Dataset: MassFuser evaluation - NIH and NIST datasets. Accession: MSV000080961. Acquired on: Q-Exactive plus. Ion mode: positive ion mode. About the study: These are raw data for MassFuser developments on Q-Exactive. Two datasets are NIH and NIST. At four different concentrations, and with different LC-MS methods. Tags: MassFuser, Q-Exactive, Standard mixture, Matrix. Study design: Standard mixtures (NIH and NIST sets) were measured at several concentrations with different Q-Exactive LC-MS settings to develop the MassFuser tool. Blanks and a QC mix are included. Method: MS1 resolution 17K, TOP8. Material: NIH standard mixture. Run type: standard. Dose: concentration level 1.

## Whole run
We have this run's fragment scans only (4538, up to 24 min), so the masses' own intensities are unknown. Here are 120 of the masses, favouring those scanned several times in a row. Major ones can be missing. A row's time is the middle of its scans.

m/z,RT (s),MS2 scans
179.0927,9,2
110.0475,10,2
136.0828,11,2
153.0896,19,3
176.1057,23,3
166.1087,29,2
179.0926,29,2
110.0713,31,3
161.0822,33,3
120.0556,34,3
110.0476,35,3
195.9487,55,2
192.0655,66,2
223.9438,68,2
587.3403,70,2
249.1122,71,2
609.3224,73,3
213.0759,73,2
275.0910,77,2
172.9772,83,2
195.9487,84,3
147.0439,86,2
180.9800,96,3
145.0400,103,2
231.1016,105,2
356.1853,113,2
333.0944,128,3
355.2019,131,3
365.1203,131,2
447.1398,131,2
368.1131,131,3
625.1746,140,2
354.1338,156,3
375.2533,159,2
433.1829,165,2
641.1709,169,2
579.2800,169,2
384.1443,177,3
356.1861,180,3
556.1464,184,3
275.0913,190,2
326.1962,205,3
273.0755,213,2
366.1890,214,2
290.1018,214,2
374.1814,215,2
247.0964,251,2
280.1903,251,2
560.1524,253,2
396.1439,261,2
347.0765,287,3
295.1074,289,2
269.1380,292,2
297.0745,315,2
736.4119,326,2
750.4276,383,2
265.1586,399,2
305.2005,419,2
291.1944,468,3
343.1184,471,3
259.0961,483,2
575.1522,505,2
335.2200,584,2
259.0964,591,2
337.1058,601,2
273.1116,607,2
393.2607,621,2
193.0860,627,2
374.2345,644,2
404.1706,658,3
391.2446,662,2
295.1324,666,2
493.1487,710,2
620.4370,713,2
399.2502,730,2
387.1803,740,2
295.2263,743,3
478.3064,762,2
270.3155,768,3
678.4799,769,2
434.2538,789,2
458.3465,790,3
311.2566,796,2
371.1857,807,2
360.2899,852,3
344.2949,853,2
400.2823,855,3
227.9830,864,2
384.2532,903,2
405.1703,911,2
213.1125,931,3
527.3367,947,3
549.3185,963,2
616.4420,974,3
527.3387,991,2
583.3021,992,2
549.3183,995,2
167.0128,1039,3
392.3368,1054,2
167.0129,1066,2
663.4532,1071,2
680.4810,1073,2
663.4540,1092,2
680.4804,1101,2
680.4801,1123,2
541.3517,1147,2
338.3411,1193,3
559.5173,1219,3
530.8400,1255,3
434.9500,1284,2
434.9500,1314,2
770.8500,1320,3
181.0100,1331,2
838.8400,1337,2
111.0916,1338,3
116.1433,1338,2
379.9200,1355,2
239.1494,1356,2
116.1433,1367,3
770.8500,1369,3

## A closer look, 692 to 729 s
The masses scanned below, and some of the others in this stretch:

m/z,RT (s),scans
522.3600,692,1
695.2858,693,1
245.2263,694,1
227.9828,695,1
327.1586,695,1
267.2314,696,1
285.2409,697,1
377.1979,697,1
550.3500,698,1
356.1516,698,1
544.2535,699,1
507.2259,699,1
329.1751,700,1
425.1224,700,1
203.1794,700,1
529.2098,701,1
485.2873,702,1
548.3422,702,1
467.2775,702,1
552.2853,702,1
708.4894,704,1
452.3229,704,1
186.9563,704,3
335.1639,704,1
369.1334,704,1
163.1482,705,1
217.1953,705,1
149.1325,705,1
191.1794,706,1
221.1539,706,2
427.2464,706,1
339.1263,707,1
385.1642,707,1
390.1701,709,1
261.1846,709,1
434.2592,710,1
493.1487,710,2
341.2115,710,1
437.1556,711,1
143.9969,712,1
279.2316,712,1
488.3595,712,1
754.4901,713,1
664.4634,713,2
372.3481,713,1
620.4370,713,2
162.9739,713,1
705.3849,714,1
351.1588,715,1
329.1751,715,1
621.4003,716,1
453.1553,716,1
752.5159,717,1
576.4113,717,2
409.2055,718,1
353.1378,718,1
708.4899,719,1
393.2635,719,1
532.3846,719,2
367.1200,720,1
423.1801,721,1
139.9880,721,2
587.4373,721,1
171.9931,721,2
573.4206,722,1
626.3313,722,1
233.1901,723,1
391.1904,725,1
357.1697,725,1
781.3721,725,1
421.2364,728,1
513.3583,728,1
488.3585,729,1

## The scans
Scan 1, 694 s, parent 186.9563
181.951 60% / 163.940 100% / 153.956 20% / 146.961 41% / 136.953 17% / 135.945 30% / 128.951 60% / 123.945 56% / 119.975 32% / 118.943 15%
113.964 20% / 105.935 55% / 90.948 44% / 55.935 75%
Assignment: Likely inorganic or metal-containing ion. Confidence 0.80.

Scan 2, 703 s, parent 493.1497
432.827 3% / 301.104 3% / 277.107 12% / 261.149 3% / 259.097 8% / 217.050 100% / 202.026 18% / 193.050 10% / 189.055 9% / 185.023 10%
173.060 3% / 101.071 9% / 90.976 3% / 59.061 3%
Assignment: Ranked ion formulas (unconfirmed): C20H25N6O7S+, score 0.08. Low-mass fragments fit 101.071 C4H9N2O+.

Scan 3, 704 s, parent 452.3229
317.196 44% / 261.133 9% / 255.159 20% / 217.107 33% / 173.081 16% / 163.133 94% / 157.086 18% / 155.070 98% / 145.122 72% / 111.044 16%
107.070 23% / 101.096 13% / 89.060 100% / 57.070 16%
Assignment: [M+NH4]+ of C22H42O8, probably Bis[2-(2-butoxyethoxy)ethyl] hexandioate, CCCCOCCOCCOC(=O)CCCCC(=O)OCCOCCOCCCC. Confidence 0.71.
Chance of each structure for C22H42O8 [M+NH4]+:
  0.71 Bis[2-(2-butoxyethoxy)ethyl] hexandioate, CCCCOCCOCCOC(=O)CCCCC(=O)OCCOCCOCCCC
  0.03 bis[2-(2-butoxyethoxy)ethyl] 2-propylpropanedioate, CCCCOCCOCCOC(=O)C(CCC)C(=O)OCCOCCOCCCC
  0.26 not listed

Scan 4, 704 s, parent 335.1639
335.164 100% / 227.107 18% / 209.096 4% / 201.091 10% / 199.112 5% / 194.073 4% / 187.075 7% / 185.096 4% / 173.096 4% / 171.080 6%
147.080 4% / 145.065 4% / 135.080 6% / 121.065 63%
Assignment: Ion formula C22H23O3+; adduct and structure open. Confidence 1.00.

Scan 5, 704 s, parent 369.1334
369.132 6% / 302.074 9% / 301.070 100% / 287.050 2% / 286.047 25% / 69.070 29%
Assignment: Likely formula C21H20O6 ([M+H]+, ion C21H21O6+). Confidence 0.97.

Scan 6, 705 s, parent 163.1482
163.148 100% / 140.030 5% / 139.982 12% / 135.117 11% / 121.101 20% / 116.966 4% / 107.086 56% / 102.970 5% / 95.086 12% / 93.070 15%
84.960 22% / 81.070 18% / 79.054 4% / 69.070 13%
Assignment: Ion formula C12H19+; adduct and structure open. Confidence 0.99.

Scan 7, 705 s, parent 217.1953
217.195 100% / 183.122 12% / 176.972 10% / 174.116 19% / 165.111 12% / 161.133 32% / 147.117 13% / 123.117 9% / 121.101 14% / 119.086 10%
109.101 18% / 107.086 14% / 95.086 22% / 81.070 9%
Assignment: Assigned ions: 161.133 C12H17+, 95.086 C7H11+. Ion formula C16H25+; adduct and structure open. Confidence 1.00.

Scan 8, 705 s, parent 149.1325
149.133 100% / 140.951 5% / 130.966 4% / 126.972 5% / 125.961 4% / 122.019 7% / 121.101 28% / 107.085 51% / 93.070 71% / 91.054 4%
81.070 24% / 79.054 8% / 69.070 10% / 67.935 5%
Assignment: Fragment formulas: 121.101 C9H13+, 107.085 C8H11+, 93.070 C7H9+, 81.070 C6H9+. Ion formula C11H17+; adduct and structure open. Confidence 1.00.

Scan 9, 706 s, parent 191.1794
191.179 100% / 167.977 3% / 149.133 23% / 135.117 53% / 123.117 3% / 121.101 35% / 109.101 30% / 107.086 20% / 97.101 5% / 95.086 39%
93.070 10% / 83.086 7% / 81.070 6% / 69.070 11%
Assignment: Assigned product ions: 135.117 C10H15+, 95.086 C7H11+. Ion formula C14H23+; adduct and structure open. Confidence 1.00.

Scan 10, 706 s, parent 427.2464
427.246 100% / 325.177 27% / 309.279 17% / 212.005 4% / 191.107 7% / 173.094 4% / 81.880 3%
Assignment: Assigned ions: 325.177 C19H26NaO3+, 191.107 C12H15O2+, 173.094 C10H14NaO+. [M+Na]+ of C24H36O5; a weak lead is lovastatin, CCC(C)C(=O)OC1CC(C)C=C2C=CC(C)C(CCC3CC(O)CC(=O)O3)C21 or something close to it. Confidence 0.63. Likely class: Lactones.
Chance of each structure for C24H36O5 [M+Na]+:
  0.23 lovastatin, CCC(C)C(=O)OC1CC(C)C=C2C=CC(C)C(CCC3CC(O)CC(=O)O3)C21
  0.06 CCC(C)C(=O)OC1CCC2CC23C=CC(C)C(CCC2CC(O)CC(=O)O2)C13
  0.05 CCC(C)C(=O)OC1CCC=C2C=CC(C)C(CCC3CC(OC)CC(=O)O3)C21
  0.04 CC(C)CC(=O)OC1CC(C)C=C2C=CC(C)C(CCC3CC(O)CC(=O)O3)C21
  0.62 not listed

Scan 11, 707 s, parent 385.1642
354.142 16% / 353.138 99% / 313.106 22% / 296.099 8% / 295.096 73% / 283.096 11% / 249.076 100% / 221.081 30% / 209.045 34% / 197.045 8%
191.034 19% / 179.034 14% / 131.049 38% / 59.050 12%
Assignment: Ranked ion formulas (unconfirmed): C22H25O6+, score 0.88. If C22H25O6+: peaks explained: 353.138 C21H21O5+, 295.096 C18H15O4+, 249.076 C13H13O5+, 131.049 C9H7O+. Neutral losses: CH4O to 353.138.

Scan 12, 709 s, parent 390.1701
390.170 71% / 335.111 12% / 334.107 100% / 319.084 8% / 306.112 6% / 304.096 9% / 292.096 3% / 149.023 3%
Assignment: Ion formula C24H24NO4+; adduct and structure open. Confidence 0.94.

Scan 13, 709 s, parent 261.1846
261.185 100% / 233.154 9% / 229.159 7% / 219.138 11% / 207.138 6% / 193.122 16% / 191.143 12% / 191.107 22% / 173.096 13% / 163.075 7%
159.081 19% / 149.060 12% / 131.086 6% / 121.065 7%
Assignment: Assigned product ions: 191.107 C12H15O2+, 159.081 C11H11O+. Tentative composition C17H25O2+. Confidence 0.83.

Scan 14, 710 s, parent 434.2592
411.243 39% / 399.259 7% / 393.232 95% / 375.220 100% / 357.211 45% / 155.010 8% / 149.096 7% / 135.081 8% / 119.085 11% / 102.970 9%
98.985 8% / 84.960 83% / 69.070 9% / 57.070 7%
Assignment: Low-mass fragments fit 135.081 C9H11O+, 119.085 C9H11+, 69.070 C5H9+, 57.070 C4H9+.

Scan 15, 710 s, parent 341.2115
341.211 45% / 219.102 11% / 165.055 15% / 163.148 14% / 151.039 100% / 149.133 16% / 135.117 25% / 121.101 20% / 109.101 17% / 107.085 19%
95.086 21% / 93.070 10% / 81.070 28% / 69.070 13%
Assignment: Ion formula C22H29O3+; adduct and structure open. Confidence 1.00. Likely class: Prenol lipids.

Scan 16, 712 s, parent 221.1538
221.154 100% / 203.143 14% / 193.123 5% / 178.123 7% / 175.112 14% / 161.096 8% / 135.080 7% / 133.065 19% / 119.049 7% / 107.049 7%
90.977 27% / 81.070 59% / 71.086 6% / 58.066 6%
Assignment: Fragments: 203.143 C14H19O+, 175.112 C12H15O+, 161.096 C11H13O+, 133.065 C9H9O+, 107.049 C7H7O+, 81.070 C6H9+. [M+H]+ of C14H20O2, probably 1-(4-ethoxyphenyl)-4-methylpentan-1-one, CCOc1ccc(C(=O)CCC(C)C)cc1. Confidence 0.71. Likely class: Organooxygen compounds.
Chance of each structure for C14H20O2 [M+H]+:
  0.71 1-(4-ethoxyphenyl)-4-methylpentan-1-one, CCOc1ccc(C(=O)CCC(C)C)cc1
  0.29 not listed

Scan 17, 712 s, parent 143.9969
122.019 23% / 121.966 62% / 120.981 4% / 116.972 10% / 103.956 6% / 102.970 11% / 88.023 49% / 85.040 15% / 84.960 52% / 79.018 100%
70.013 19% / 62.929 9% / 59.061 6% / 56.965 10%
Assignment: Low-mass fragments fit 79.018 C5H3O+.

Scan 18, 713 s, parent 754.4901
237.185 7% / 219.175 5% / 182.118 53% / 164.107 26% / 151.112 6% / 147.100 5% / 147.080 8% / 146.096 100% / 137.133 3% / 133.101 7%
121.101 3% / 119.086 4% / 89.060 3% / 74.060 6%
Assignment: Ranked ion formulas (unconfirmed): C44H68NO9+, score 0.41. Low-mass fragments fit 164.107 C10H14NO+, 151.112 C10H15O+, 146.096 C10H12N+, 133.101 C10H13+, 74.060 C3H8NO+.

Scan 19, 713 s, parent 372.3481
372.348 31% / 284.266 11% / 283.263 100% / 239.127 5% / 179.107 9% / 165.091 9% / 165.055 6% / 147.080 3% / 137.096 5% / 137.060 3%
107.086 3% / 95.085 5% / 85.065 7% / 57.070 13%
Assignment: [M]+ of C22H46NO3; probably 2-hexadecanoyloxyethyl-(2-hydroxyethyl)-dimethylazanium, CCCCCCCCCCCCCCCC(=O)OCC[N+](C)(C)CCO or a near isomer. Confidence 0.75.

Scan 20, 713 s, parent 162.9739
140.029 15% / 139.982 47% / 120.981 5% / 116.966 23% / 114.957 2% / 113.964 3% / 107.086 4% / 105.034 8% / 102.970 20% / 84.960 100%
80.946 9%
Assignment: Likely calcium adduct ion: CaC3H7O3S+. Confidence 0.65.

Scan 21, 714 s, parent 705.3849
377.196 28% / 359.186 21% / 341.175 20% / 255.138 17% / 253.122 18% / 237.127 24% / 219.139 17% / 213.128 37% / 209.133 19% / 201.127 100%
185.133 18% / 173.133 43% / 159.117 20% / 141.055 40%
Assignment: Ranked ion formulas (unconfirmed): C38H57O12+, score 0.73. Top candidate: [M+H]+ of C38H56O12. Low-mass fragments fit 173.133 C13H17+, 159.117 C12H15+, 141.055 C7H9O3+.

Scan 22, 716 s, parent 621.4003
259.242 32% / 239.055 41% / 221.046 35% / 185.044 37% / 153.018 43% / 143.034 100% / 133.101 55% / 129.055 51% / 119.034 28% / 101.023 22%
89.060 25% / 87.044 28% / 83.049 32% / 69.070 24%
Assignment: Ranked ion formulas (unconfirmed): C35H57O9+, score 0.77. Top candidate: [M+H]+ of C35H56O9. Low-mass fragments fit 133.101 C10H13+, 129.055 C6H9O3+, 89.060 C4H9O2+, 87.044 C4H7O2+, 83.049 C5H7O+.

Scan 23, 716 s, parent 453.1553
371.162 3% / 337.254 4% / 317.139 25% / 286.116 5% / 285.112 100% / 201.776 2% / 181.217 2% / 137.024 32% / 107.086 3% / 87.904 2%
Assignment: Ranked ion formulas (unconfirmed): C26H21N4O4+, score 0.11.

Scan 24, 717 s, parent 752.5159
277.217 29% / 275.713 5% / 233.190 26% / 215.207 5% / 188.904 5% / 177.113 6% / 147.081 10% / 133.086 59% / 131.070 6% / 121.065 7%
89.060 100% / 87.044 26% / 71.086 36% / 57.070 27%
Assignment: Assigned ions: 277.217 C18H29O2+, 133.086 C6H13O3+, 89.060 C4H9O2+, 71.086 C5H11+. [M+NH4]+ of C38H70O13, probably CC(C)(C)CC(C)(C)c1ccc(OCCOCCOCCOCCOCCOCCOCCOCCOCCOCCOCCOCCO)cc1. Confidence 0.74. Likely class: Benzene and substituted derivatives.
Chance of each structure for C38H70O13 [M+NH4]+:
  0.74 CC(C)(C)CC(C)(C)c1ccc(OCCOCCOCCOCCOCCOCCOCCOCCOCCOCCOCCOCCO)cc1
  0.04 CCCCCCCCc1ccc(OCCOCCOCCOCCOCCOCCOCCOCCOCCOCCOCCOCCO)cc1
  0.22 not listed

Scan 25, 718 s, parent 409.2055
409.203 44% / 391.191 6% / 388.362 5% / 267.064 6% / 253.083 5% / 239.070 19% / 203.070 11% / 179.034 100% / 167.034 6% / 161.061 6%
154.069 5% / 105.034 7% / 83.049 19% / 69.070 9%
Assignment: Low-mass fragments fit 83.049 C5H7O+, 69.070 C5H9+.

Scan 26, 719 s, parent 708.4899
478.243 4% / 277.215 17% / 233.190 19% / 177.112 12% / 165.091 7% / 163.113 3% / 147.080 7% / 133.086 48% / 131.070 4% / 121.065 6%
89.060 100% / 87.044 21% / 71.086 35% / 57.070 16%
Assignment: [M+NH4]+ of C36H66O12, probably Octoxynol-11, CC(C)(C)CC(C)(C)c1ccc(OCCOCCOCCOCCOCCOCCOCCOCCOCCOCCOCCO)cc1. Confidence 0.74. Likely class: Benzene and substituted derivatives.
Chance of each structure for C36H66O12 [M+NH4]+:
  0.74 Octoxynol-11, CC(C)(C)CC(C)(C)c1ccc(OCCOCCOCCOCCOCCOCCOCCOCCOCCOCCOCCO)cc1
  0.03 CCCCCCCCc1ccc(OCCOCCOCCOCCOCCOCCOCCOCCOCCOCCOCCO)cc1
  0.23 not listed

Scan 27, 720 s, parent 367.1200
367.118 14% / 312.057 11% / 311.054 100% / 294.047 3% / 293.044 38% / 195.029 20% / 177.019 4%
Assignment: Tentative composition C21H19O6+. Confidence 0.79.

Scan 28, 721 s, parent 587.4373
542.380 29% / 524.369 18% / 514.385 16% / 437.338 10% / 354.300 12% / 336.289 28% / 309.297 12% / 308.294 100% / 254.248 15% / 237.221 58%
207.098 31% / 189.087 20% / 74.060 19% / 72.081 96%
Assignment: Ranked ion formulas (unconfirmed): C30H59N4O7+, score 0.23. Neutral losses: C2H7N to 542.380. Low-mass fragments fit 74.060 C3H8NO+, 72.081 C4H10N+.

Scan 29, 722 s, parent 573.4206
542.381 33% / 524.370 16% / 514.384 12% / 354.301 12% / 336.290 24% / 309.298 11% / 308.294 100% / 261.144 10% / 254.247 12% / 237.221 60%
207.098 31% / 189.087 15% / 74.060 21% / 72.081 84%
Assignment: Ranked ion formulas (unconfirmed): C29H57N4O7+, score 0.08. Low-mass fragments fit 74.060 C3H8NO+, 72.081 C4H10N+.

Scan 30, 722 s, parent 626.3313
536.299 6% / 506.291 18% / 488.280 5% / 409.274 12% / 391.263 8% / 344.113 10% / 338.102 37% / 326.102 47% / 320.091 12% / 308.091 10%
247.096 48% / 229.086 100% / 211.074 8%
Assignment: Ranked ion formulas (unconfirmed): C35H48NO9+, score 0.34.

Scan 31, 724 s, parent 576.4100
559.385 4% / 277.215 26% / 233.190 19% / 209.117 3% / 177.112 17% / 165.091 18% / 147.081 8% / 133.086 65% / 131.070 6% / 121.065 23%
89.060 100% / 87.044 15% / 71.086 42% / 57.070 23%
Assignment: [M+NH4]+ of C30H54O9; best candidate, uncertain: Anapoe-X-114, CC(C)(C)CC(C)(C)c1ccc(OCCOCCOCCOCCOCCOCCOCCOCCO)cc1. Confidence 0.52.
Chance of each structure for C30H54O9 [M+NH4]+:
  0.52 Anapoe-X-114, CC(C)(C)CC(C)(C)c1ccc(OCCOCCOCCOCCOCCOCCOCCOCCO)cc1
  0.11 CCCCCCCCc1ccc(OCCOCCOCCOCCOCCOCCOCCOCCO)cc1
  0.37 not listed

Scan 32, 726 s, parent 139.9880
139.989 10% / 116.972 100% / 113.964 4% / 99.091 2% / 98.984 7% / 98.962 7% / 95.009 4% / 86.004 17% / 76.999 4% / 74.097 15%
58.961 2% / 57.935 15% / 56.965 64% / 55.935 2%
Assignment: Likely inorganic or metal-containing ion. Confidence 0.80.

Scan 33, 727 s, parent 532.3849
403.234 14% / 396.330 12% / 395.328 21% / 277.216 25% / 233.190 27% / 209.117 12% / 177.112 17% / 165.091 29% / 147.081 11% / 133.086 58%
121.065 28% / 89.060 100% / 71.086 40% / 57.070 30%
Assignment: [M+NH4]+ of C28H50O8, probably CC(C)(C)CC(C)(C)c1ccc(OCCOCCOCCOCCOCCOCCOCCO)cc1. Confidence 0.76. Likely class: Benzene and substituted derivatives.
Chance of each structure for C28H50O8 [M+NH4]+:
  0.76 CC(C)(C)CC(C)(C)c1ccc(OCCOCCOCCOCCOCCOCCOCCO)cc1
  0.24 not listed

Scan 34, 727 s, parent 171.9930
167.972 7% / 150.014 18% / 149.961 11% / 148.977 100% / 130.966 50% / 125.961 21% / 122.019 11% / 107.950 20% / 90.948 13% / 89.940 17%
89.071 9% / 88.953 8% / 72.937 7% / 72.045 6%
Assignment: Likely inorganic or metal-containing ion. Confidence 0.80.

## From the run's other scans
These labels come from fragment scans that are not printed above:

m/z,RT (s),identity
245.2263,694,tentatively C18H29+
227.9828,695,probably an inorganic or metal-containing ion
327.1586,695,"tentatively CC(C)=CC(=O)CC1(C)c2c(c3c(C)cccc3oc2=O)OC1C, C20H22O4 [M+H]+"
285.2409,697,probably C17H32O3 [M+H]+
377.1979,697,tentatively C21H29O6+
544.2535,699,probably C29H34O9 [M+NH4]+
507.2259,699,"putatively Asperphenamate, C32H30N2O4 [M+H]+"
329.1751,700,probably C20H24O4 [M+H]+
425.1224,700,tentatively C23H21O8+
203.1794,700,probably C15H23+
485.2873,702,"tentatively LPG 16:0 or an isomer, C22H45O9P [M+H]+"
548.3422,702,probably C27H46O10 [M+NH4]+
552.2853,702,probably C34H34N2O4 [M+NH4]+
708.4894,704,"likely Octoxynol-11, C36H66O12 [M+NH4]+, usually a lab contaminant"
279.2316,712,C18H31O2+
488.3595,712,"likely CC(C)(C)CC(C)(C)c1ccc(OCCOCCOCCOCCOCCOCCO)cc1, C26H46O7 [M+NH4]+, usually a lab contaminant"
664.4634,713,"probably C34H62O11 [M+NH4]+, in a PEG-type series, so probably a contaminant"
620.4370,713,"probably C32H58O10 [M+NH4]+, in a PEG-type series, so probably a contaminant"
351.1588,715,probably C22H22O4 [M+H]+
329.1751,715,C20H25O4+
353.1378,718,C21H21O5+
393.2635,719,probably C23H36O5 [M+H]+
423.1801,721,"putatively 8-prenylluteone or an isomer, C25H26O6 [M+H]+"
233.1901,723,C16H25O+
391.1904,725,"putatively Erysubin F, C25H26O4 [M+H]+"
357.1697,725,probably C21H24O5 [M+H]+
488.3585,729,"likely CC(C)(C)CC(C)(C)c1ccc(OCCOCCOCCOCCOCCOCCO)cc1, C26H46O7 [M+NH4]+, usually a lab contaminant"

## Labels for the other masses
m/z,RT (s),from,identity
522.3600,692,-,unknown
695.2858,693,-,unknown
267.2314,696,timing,probably [M+H-H2O]+ of the molecule that gives 285.2409 (C17H32O3)
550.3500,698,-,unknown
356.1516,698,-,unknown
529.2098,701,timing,probably [M+Na]+ of the molecule that gives 507.2259 (putatively Asperphenamate)
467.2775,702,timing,probably [M+H-H2O]+ of the molecule that gives 485.2873 (tentatively LPG 16:0 or an isomer)
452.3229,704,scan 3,"likely Bis[2-(2-butoxyethoxy)ethyl] hexandioate, C22H42O8 [M+NH4]+, usually a lab contaminant"
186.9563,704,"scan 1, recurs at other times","probably an inorganic or metal-containing ion (perhaps background, or a peak's tail)"
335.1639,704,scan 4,C22H23O3+
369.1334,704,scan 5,probably C21H20O6 [M+H]+
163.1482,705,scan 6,C12H19+
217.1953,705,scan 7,C16H25+
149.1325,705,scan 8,C11H17+
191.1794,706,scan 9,C14H23+
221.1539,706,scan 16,"likely 1-(4-ethoxyphenyl)-4-methylpentan-1-one, C14H20O2 [M+H]+"
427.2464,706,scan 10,"tentatively lovastatin or an isomer, C24H36O5 [M+Na]+"
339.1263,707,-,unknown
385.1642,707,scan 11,unknown
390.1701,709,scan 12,C24H24NO4+
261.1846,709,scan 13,tentatively C17H25O2+
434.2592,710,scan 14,unknown
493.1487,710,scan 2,unknown
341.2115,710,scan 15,C22H29O3+
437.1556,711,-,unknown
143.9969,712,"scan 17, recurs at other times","unknown (perhaps background, or a peak's tail)"
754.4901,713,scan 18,unknown
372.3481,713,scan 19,"likely 2-hexadecanoyloxyethyl-(2-hydroxyethyl)-dimethylazanium or an isomer, C22H46NO3 [M]+"
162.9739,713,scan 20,probably a calcium adduct ion
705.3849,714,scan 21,unknown
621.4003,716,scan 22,unknown
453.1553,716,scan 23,unknown
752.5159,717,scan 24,"likely CC(C)(C)CC(C)(C)c1ccc(OCCOCCOCCOCCOCCOCCOCCOCCOCCOCCOCCOCCO)cc1, C38H70O13 [M+NH4]+, usually a lab contaminant"
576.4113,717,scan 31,"tentatively Anapoe-X-114, C30H54O9 [M+NH4]+, usually a lab contaminant"
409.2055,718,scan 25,unknown
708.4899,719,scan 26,"likely Octoxynol-11, C36H66O12 [M+NH4]+, usually a lab contaminant"
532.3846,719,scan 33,"likely CC(C)(C)CC(C)(C)c1ccc(OCCOCCOCCOCCOCCOCCOCCO)cc1, C28H50O8 [M+NH4]+, usually a lab contaminant"
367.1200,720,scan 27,tentatively C21H19O6+
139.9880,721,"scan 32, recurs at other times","probably an inorganic or metal-containing ion (perhaps background, or a peak's tail)"
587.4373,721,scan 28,unknown
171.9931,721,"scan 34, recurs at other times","probably an inorganic or metal-containing ion (perhaps background, or a peak's tail)"
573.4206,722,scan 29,unknown
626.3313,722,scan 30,unknown
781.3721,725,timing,probably [2M+H]+ of the molecule that gives 391.1904 (putatively Erysubin F)
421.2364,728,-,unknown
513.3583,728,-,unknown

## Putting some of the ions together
- At 697 s, 2 masses probably come from one molecule, C17H32O3: 285.2409 [M+H]+ and 267.2314 [M+H-H2O]+.
- At 699 s, 2 masses probably come from one molecule, putatively Asperphenamate (C32H30N2O4): 507.2259 [M+H]+ and 529.2098 [M+Na]+.
- At 702 s, 2 masses probably come from one molecule, tentatively LPG 16:0 or an isomer (C22H45O9P): 485.2873 [M+H]+ and 467.2775 [M+H-H2O]+.
- At 725 s, 2 masses probably come from one molecule, putatively Erysubin F (C25H26O4): 391.1904 [M+H]+ and 781.3721 [2M+H]+.